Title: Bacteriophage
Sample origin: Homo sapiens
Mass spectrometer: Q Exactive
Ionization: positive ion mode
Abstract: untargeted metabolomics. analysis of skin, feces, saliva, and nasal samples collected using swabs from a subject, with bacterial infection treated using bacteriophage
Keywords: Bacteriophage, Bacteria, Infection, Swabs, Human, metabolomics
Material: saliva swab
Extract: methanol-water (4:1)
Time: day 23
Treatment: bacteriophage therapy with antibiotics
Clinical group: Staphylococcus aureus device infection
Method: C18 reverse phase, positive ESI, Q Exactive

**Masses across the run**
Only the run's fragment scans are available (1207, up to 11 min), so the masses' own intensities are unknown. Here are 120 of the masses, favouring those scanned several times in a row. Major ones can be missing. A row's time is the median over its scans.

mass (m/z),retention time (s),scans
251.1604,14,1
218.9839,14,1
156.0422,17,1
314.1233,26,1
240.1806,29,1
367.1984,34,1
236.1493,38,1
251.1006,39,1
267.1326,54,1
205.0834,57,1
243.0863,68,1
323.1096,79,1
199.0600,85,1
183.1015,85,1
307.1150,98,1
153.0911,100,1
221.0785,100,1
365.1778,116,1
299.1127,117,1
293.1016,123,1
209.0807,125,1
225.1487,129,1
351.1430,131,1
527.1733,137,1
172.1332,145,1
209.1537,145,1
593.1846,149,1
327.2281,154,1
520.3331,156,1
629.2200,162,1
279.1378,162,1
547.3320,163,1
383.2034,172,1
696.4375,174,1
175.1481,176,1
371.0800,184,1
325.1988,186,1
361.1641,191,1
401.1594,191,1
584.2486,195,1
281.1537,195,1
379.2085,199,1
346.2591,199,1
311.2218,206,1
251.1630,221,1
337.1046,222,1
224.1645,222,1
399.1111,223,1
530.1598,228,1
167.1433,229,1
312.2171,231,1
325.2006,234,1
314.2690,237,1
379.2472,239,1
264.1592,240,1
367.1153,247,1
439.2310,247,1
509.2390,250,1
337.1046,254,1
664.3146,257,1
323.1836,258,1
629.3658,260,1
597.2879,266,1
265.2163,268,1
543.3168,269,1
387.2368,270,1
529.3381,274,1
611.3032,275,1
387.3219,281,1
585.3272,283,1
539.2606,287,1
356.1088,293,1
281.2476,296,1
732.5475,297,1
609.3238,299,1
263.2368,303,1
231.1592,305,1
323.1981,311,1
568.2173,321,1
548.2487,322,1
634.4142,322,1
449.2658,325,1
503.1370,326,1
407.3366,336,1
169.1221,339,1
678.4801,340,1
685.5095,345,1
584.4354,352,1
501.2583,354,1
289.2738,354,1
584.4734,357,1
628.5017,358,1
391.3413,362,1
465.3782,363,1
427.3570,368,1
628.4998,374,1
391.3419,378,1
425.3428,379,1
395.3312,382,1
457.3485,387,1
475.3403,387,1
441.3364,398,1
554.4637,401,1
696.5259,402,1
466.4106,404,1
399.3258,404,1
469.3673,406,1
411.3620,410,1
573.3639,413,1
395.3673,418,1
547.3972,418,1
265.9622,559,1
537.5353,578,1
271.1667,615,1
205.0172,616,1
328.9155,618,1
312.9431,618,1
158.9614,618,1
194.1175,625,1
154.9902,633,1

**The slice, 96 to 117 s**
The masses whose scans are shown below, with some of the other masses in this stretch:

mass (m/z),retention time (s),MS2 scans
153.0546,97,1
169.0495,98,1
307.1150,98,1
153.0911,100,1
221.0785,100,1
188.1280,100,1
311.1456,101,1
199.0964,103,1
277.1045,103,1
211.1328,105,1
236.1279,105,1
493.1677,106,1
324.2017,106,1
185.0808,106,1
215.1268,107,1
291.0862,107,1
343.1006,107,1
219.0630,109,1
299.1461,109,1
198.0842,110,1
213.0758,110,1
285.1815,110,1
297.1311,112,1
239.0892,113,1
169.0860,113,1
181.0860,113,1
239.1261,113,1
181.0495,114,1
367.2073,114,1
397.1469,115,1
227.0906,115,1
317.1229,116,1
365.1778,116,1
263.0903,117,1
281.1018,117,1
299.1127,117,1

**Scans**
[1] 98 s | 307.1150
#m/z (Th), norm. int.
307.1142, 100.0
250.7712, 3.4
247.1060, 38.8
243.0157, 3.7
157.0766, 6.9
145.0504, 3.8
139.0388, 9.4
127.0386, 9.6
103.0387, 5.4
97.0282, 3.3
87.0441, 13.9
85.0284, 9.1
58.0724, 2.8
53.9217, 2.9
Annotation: Best ion formula, uncertain: C14H20NaO6+. This scan alone may not settle the call. Confidence 0.68.
Annotated peaks:
- 85.0284 = C4H5O2+
- 87.0441 = C4H7O2+
- 97.0282 = C5H5O2+
- 103.0387 = C4H7O3+
- 127.0386 = C6H7O3+
- 139.0388 = C7H7O3+
- 145.0504 = C6H9O4+
- 307.1142 = precursor

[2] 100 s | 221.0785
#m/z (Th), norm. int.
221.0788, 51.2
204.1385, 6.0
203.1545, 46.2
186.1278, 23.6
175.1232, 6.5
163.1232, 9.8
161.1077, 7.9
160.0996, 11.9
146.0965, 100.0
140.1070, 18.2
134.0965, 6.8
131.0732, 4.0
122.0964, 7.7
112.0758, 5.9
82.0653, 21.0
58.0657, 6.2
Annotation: Composition C10H14NaO4+; not identified further. Another ion of the same compound would help confirm this. Much of the strong signal is not assigned to this ion.

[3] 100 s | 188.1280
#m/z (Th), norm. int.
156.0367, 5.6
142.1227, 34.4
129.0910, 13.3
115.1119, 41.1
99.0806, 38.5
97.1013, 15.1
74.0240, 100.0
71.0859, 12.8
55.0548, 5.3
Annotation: [M+H]+ of C9H17NO3; best candidate, uncertain: 2-amino-4-oxononanoic acid, CCCCCC(=O)CC(N)C(=O)O. Confidence 0.69. Likely class: Carboxylic acids and derivatives.
Annotated peaks:
- 55.0548 = C4H7+
- 71.0859 = C5H11+
- 74.0240 = C2H4NO2+
- 97.1013 = C7H13+ (loss of C2H5NO3)
- 99.0806 = C6H11O+ (loss of C3H7NO2)
- 115.1119 = C7H15O+ (loss of C2H3NO2)
- 129.0910 = C7H13O2+ (loss of C2H5NO)
- 142.1227 = C8H16NO+ (loss of CH2O2)
Structure candidates for C9H17NO3 [M+H]+, most likely first:
- 2-amino-4-oxononanoic acid, CCCCCC(=O)CC(N)C(=O)O: 0.69
- not listed: 0.31

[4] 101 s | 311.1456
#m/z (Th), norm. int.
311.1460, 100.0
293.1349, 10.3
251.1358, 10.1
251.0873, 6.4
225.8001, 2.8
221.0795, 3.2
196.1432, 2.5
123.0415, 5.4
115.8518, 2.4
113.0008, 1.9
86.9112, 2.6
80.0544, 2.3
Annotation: Best ion formula, uncertain: C14H24NaO6+. This scan alone may not settle the call.

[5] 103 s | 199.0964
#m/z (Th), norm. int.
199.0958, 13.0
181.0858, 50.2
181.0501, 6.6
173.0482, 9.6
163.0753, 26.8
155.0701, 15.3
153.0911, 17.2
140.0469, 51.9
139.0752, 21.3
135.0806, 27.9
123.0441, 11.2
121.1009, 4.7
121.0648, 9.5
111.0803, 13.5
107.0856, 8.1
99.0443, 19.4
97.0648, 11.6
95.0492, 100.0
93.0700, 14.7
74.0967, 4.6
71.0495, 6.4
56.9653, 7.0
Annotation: Likely formula C10H14O4 ([M+H]+, ion C10H15O4+). This scan alone may not settle the call. Confidence 0.76.
Annotated peaks:
- 71.0495 = C4H7O+
- 93.0700 = C7H9+
- 95.0492 = C6H7O+
- 97.0648 = C6H9O+
- 99.0443 = C5H7O2+
- 107.0856 = C8H11+ (loss of C2H4O4)
- 111.0803 = C7H11O+ (loss of C3H4O3)
- 121.0648 = C8H9O+ (loss of C2H6O3)
- 121.1009 = C9H13+ (loss of CH2O4)
- 123.0441 = C7H7O2+ (loss of C3H8O2)
- 135.0806 = C9H11O+ (loss of CH2O2 + H2O)
- 139.0752 = C8H11O2+ (loss of C2H4O2)
- 140.0469 = C7H8O3+•
- 153.0911 = C9H13O2+ (loss of CH2O2)
- 155.0701 = C8H11O3+ (loss of C2H4O)
- 163.0753 = C10H11O2+ (loss of 2 H2O)
- 181.0858 = C10H13O3+ (loss of H2O)
- 199.0958 = precursor

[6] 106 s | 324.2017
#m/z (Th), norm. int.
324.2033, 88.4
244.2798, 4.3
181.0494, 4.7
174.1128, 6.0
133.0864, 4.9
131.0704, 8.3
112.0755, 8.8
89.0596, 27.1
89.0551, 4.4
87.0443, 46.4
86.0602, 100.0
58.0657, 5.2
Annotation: Best ion formula, uncertain: C14H30NO7+. Confidence 0.70.
Annotated peaks:
- 58.0657 = C3H8N+
- 86.0602 = C4H8NO+
- 87.0443 = C4H7O2+
- 89.0596 = C4H9O2+
- 112.0755 = C6H10NO+
- 131.0704 = C6H11O3+
- 133.0864 = C6H13O3+
- 174.1128 = C8H16NO3+
- 324.2033 = precursor
Structure candidates for C14H29NO7 [M+H]+, most likely first:
- CC(=O)NCCOCCOCCOCCOCCOCCO: 0.21
- NCCCC(=O)OCCOCCOCCOCCOCCO (in silico): 0.07
- CC(=O)OCCOCCOCCOCCOCCOCCN: 0.04
- not listed: 0.68

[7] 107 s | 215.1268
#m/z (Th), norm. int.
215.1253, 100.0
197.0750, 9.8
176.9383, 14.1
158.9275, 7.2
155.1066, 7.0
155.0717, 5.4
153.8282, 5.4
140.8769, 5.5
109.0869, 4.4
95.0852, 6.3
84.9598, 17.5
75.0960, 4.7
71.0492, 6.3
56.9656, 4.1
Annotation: Neutral losses: C2H4O2 to 155.1066. Small ions: 155.1066 C9H15O2+, 95.0852 C7H11+, 71.0492 C4H7O+.

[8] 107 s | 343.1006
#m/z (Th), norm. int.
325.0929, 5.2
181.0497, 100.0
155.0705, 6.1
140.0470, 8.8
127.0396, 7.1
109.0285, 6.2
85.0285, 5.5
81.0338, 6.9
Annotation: Tentatively COc1cc(C(=O)OCC2OC(O)C(O)C(O)C2O)cc(OC)c1O or a related isomer (C15H20O10, [M+H-H2O]+). Confidence 0.55. Likely class: Tannins.
Annotated peaks:
- 81.0338 = C5H5O+
- 85.0285 = C4H5O2+
- 109.0285 = C6H5O2+
- 127.0396 = C6H7O3+
- 155.0705 = C8H11O3+
- 181.0497 = C9H9O4+
- 325.0929 = C15H17O8+ (loss of H2O)

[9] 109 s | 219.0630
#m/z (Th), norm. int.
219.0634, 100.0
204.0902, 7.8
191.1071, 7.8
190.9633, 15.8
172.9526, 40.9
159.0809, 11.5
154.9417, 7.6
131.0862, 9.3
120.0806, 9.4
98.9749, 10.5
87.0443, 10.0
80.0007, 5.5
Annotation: Small ions: 87.0443 C4H7O2+.

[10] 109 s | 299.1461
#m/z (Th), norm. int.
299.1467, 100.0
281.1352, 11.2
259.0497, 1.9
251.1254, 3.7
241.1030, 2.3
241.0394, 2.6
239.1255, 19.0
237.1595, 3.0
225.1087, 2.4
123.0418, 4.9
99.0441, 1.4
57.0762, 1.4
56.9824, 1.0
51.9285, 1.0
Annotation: Likely formula C13H24O6 ([M+Na]+, ion C13H24NaO6+). This scan alone may not settle the call. Confidence 0.84.
Annotated peaks:
- 99.0441 = C5H7O2+
- 123.0418 = C5H8NaO2+
- 239.1255 = C11H20NaO4+ (loss of C2H4O2)
- 251.1254 = C12H20NaO4+ (loss of CH4O2)
- 281.1352 = C13H22NaO5+ (loss of H2O)
- 299.1467 = precursor

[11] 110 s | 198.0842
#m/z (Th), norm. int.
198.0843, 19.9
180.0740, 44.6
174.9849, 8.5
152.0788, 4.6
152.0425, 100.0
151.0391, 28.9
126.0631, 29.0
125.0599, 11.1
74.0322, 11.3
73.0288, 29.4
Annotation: Composition C10H13O4+; not identified further. The selected precursor is its M+1 isotope peak.

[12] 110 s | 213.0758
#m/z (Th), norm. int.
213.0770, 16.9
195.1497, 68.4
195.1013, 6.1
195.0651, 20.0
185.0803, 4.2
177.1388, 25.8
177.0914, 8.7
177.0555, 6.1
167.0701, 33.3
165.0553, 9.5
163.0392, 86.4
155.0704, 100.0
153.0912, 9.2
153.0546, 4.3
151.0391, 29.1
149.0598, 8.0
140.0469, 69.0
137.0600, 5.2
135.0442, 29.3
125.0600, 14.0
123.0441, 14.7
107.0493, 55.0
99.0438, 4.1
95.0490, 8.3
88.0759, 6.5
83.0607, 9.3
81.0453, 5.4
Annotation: Likely Danielone, COc1cc(C(=O)CO)cc(OC)c1O (C10H12O5, [M+H]+). Confidence 0.72. Likely class: Organooxygen compounds.
Annotated peaks:
- 95.0490 = C6H7O+
- 99.0438 = C5H7O2+
- 107.0493 = C7H7O+
- 123.0441 = C7H7O2+ (loss of C3H6O3)
- 125.0600 = C7H9O2+ (loss of C3H4O3)
- 135.0442 = C8H7O2+ methylenedioxybenzyl or methoxybenzoyl
- 137.0600 = C8H9O2+ (loss of C2H4O3)
- 140.0469 = C7H8O3+•
- 149.0598 = C9H9O2+ (loss of CH2O2 + H2O)
- 151.0391 = C8H7O3+ (loss of C2H6O2)
- 153.0546 = C8H9O3+ from *c1cc(OC)c(O)c(OC)c1
- 155.0704 = C8H11O3+ from *c1cc(OC)c(O)c(OC)c1
- 163.0392 = C9H7O3+
- 165.0553 = C9H9O3+ (loss of CH4O2)
- 167.0701 = C9H11O3+ (loss of CH2O2)
- 177.0555 = C10H9O3+ (loss of 2 H2O)
- 185.0803 = C9H13O4+ (loss of CO)
- 195.0651 = C10H11O4+ (loss of H2O)
- 213.0770 = precursor
Structure candidates for C10H12O5 [M+H]+, most likely first:
- Danielone, COc1cc(C(=O)CO)cc(OC)c1O: 0.72
- not listed: 0.28

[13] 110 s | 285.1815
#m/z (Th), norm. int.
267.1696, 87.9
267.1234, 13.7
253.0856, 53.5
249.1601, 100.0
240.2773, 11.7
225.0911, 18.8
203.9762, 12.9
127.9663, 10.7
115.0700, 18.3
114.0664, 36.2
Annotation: Composition C14H25N2O4+; not identified further. This scan alone may not settle the call. Confidence 0.93.
Annotated peaks:
- 249.1601 = C14H21N2O2+ (loss of 2 H2O)
- 267.1696 = C14H23N2O3+ (loss of H2O)

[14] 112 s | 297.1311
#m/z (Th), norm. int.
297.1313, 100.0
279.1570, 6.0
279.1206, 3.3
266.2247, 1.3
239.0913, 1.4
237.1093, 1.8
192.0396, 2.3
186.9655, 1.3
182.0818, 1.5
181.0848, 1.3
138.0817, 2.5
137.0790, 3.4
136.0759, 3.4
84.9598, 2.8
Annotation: Neutral losses: H2O to 279.1206, C2H4O2 to 237.1093. Small ions: 136.0759 C8H10NO+. Often a marker: 136.0759 (tyrosine immonium); isomers are possible.

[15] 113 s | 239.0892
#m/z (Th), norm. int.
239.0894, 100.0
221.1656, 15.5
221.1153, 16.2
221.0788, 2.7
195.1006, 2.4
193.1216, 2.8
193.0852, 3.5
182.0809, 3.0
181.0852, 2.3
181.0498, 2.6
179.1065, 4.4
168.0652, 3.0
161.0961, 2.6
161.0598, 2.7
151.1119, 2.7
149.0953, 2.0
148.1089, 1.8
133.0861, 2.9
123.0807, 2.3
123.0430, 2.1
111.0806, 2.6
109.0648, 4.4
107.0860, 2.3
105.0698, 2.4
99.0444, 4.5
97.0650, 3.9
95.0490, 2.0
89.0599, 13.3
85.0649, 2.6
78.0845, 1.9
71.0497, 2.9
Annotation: Likely formula C10H16O5 ([M+Na]+, ion C10H16NaO5+). This scan alone may not settle the call. Confidence 0.87.
Annotated peaks:
- 71.0497 = C4H7O+
- 85.0649 = C5H9O+
- 89.0599 = C4H9O2+
- 95.0490 = C6H7O+
- 97.0650 = C6H9O+
- 99.0444 = C5H7O2+
- 105.0698 = C8H9+
- 107.0860 = C8H11+
- 109.0648 = C7H9O+
- 111.0806 = C7H11O+
- 123.0807 = C8H11O+
- 133.0861 = C6H13O3+
- 161.0598 = C10H9O2+
- 181.0852 = C10H13O3+
- 221.0788 = C10H14NaO4+ (loss of H2O)
- 239.0894 = precursor

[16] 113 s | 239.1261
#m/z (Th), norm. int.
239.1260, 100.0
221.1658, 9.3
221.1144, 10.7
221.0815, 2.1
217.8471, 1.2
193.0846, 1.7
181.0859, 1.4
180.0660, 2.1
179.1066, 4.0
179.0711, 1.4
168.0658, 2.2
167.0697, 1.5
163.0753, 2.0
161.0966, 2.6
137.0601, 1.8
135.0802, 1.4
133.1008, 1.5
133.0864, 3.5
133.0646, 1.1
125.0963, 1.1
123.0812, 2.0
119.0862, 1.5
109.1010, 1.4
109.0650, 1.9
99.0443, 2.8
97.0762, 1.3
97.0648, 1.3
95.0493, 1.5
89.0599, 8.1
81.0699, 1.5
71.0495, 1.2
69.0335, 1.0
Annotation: Best ion formula, uncertain: C11H20NaO4+. Confidence 0.61.
Annotated peaks:
- 69.0335 = C4H5O+
- 71.0495 = C4H7O+
- 81.0699 = C6H9+
- 89.0599 = C4H9O2+
- 95.0493 = C6H7O+
- 97.0648 = C6H9O+
- 99.0443 = C5H7O2+
- 109.0650 = C7H9O+
- 109.1010 = C8H13+
- 119.0862 = C9H11+
- 123.0812 = C8H11O+
- 125.0963 = C8H13O+
- 133.0646 = C9H9O+
- 133.0864 = C6H13O3+
- 133.1008 = C10H13+
- 135.0802 = C9H11O+
- 137.0601 = C8H9O2+
- 161.0966 = C11H13O+
- 179.1066 = C11H15O2+
- 193.0846 = C9H14NaO3+ (loss of C2H6O)
- 221.1144 = C11H18NaO3+ (loss of H2O)
- 239.1260 = precursor

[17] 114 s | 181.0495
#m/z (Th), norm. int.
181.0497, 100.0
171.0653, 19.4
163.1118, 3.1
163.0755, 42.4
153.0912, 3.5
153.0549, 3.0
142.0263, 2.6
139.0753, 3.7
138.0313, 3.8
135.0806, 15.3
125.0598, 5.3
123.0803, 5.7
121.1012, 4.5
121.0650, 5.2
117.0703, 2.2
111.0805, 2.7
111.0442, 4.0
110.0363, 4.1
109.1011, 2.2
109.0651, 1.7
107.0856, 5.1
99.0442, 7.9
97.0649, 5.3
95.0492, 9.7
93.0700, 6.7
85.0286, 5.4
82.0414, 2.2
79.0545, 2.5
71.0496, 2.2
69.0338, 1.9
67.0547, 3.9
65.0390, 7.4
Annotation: Composition C9H9O4+; not identified further. May be an in-source fragment.

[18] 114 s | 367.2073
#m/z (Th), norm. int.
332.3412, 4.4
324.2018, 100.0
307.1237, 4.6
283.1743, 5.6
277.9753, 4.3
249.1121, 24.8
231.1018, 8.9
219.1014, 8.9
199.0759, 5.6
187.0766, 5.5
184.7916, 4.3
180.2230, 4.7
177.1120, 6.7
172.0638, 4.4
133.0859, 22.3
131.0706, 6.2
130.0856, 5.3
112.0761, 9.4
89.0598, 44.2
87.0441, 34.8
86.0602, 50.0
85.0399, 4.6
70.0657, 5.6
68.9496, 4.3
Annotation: Tentative formulas, best first: C15H31N2O8+, score 0.42. Neutral losses: HNCO to 324.2018. Small ions: 133.0859 C6H13O3+, 131.0706 C6H11O3+, 112.0761 C6H10NO+, 89.0598 C4H9O2+, 87.0441 C4H7O2+, 86.0602 C4H8NO+, 70.0657 C4H8N+. Often a marker: 133.0859 (polyethylene glycol unit), 89.0598 (polyethylene glycol unit); isomers are possible.

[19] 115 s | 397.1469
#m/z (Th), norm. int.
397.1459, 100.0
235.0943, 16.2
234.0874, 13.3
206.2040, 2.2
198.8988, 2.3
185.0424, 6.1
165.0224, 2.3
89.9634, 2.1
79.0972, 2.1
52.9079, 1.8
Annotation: Tentatively Dihydrosyringin, COc1cc(CCCO)cc(OC)c1OC1OC(CO)C(O)C(O)C1O or a related isomer (C17H26O9, [M+Na]+). Confidence 0.51. Likely class: Organooxygen compounds.
Annotated peaks:
- 185.0424 = C6H10NaO5+
- 234.0874 = C11H15NaO4+•
- 235.0943 = C11H16NaO4+
- 397.1459 = precursor

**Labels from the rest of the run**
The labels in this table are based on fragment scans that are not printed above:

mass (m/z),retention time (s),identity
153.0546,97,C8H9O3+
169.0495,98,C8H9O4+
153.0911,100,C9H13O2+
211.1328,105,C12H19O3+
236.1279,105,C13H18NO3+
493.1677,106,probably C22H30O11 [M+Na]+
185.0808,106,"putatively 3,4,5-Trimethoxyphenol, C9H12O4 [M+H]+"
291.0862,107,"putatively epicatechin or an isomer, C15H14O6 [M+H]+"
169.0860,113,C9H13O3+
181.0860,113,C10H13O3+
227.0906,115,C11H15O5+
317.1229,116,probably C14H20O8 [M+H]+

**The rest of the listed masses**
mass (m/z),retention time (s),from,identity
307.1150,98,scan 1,tentatively C14H20NaO6+
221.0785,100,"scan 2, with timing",probably [M+Na]+ of the molecule that gives 199.0964 (C10H14O4)
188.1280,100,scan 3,"tentatively 2-amino-4-oxononanoic acid, C9H17NO3 [M+H]+"
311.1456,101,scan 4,tentatively C14H24NaO6+
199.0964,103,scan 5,probably C10H14O4 [M+H]+
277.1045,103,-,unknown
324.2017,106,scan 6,tentatively C14H30NO7+
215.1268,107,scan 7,unknown
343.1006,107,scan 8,"tentatively COc1cc(C(=O)OCC2OC(O)C(O)C(O)C2O)cc(OC)c1O or an isomer, C15H20O10 [M+H-H2O]+"
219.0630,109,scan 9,unknown
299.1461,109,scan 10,probably C13H24O6 [M+Na]+
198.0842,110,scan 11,perhaps an isotope peak of C10H13O4+
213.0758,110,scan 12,"likely Danielone, C10H12O5 [M+H]+"
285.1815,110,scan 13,probably C14H25N2O4+
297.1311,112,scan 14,unknown
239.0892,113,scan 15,probably C10H16O5 [M+Na]+
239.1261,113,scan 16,tentatively C11H20NaO4+
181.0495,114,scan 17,probably C9H9O4+
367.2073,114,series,"likely an ethoxylated polymer, one of a series with steps of C2H4O"
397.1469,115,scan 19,"tentatively Dihydrosyringin or an isomer, C17H26O9 [M+Na]+"
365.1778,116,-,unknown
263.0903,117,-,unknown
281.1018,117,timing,probably [M+H-2H2O]+ of the molecule that gives 317.1229 (C14H20O8)
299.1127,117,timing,probably [M+H-H2O]+ of the molecule that gives 317.1229 (C14H20O8)

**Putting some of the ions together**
- At 103 s, 2 masses probably come from one molecule, C10H14O4: 199.0964 [M+H]+ and 221.0785 [M+Na]+.
- At 116 s, 3 masses probably come from one molecule, C14H20O8: 317.1229 [M+H]+, 299.1127 [M+H-H2O]+ and 281.1018 [M+H-2H2O]+.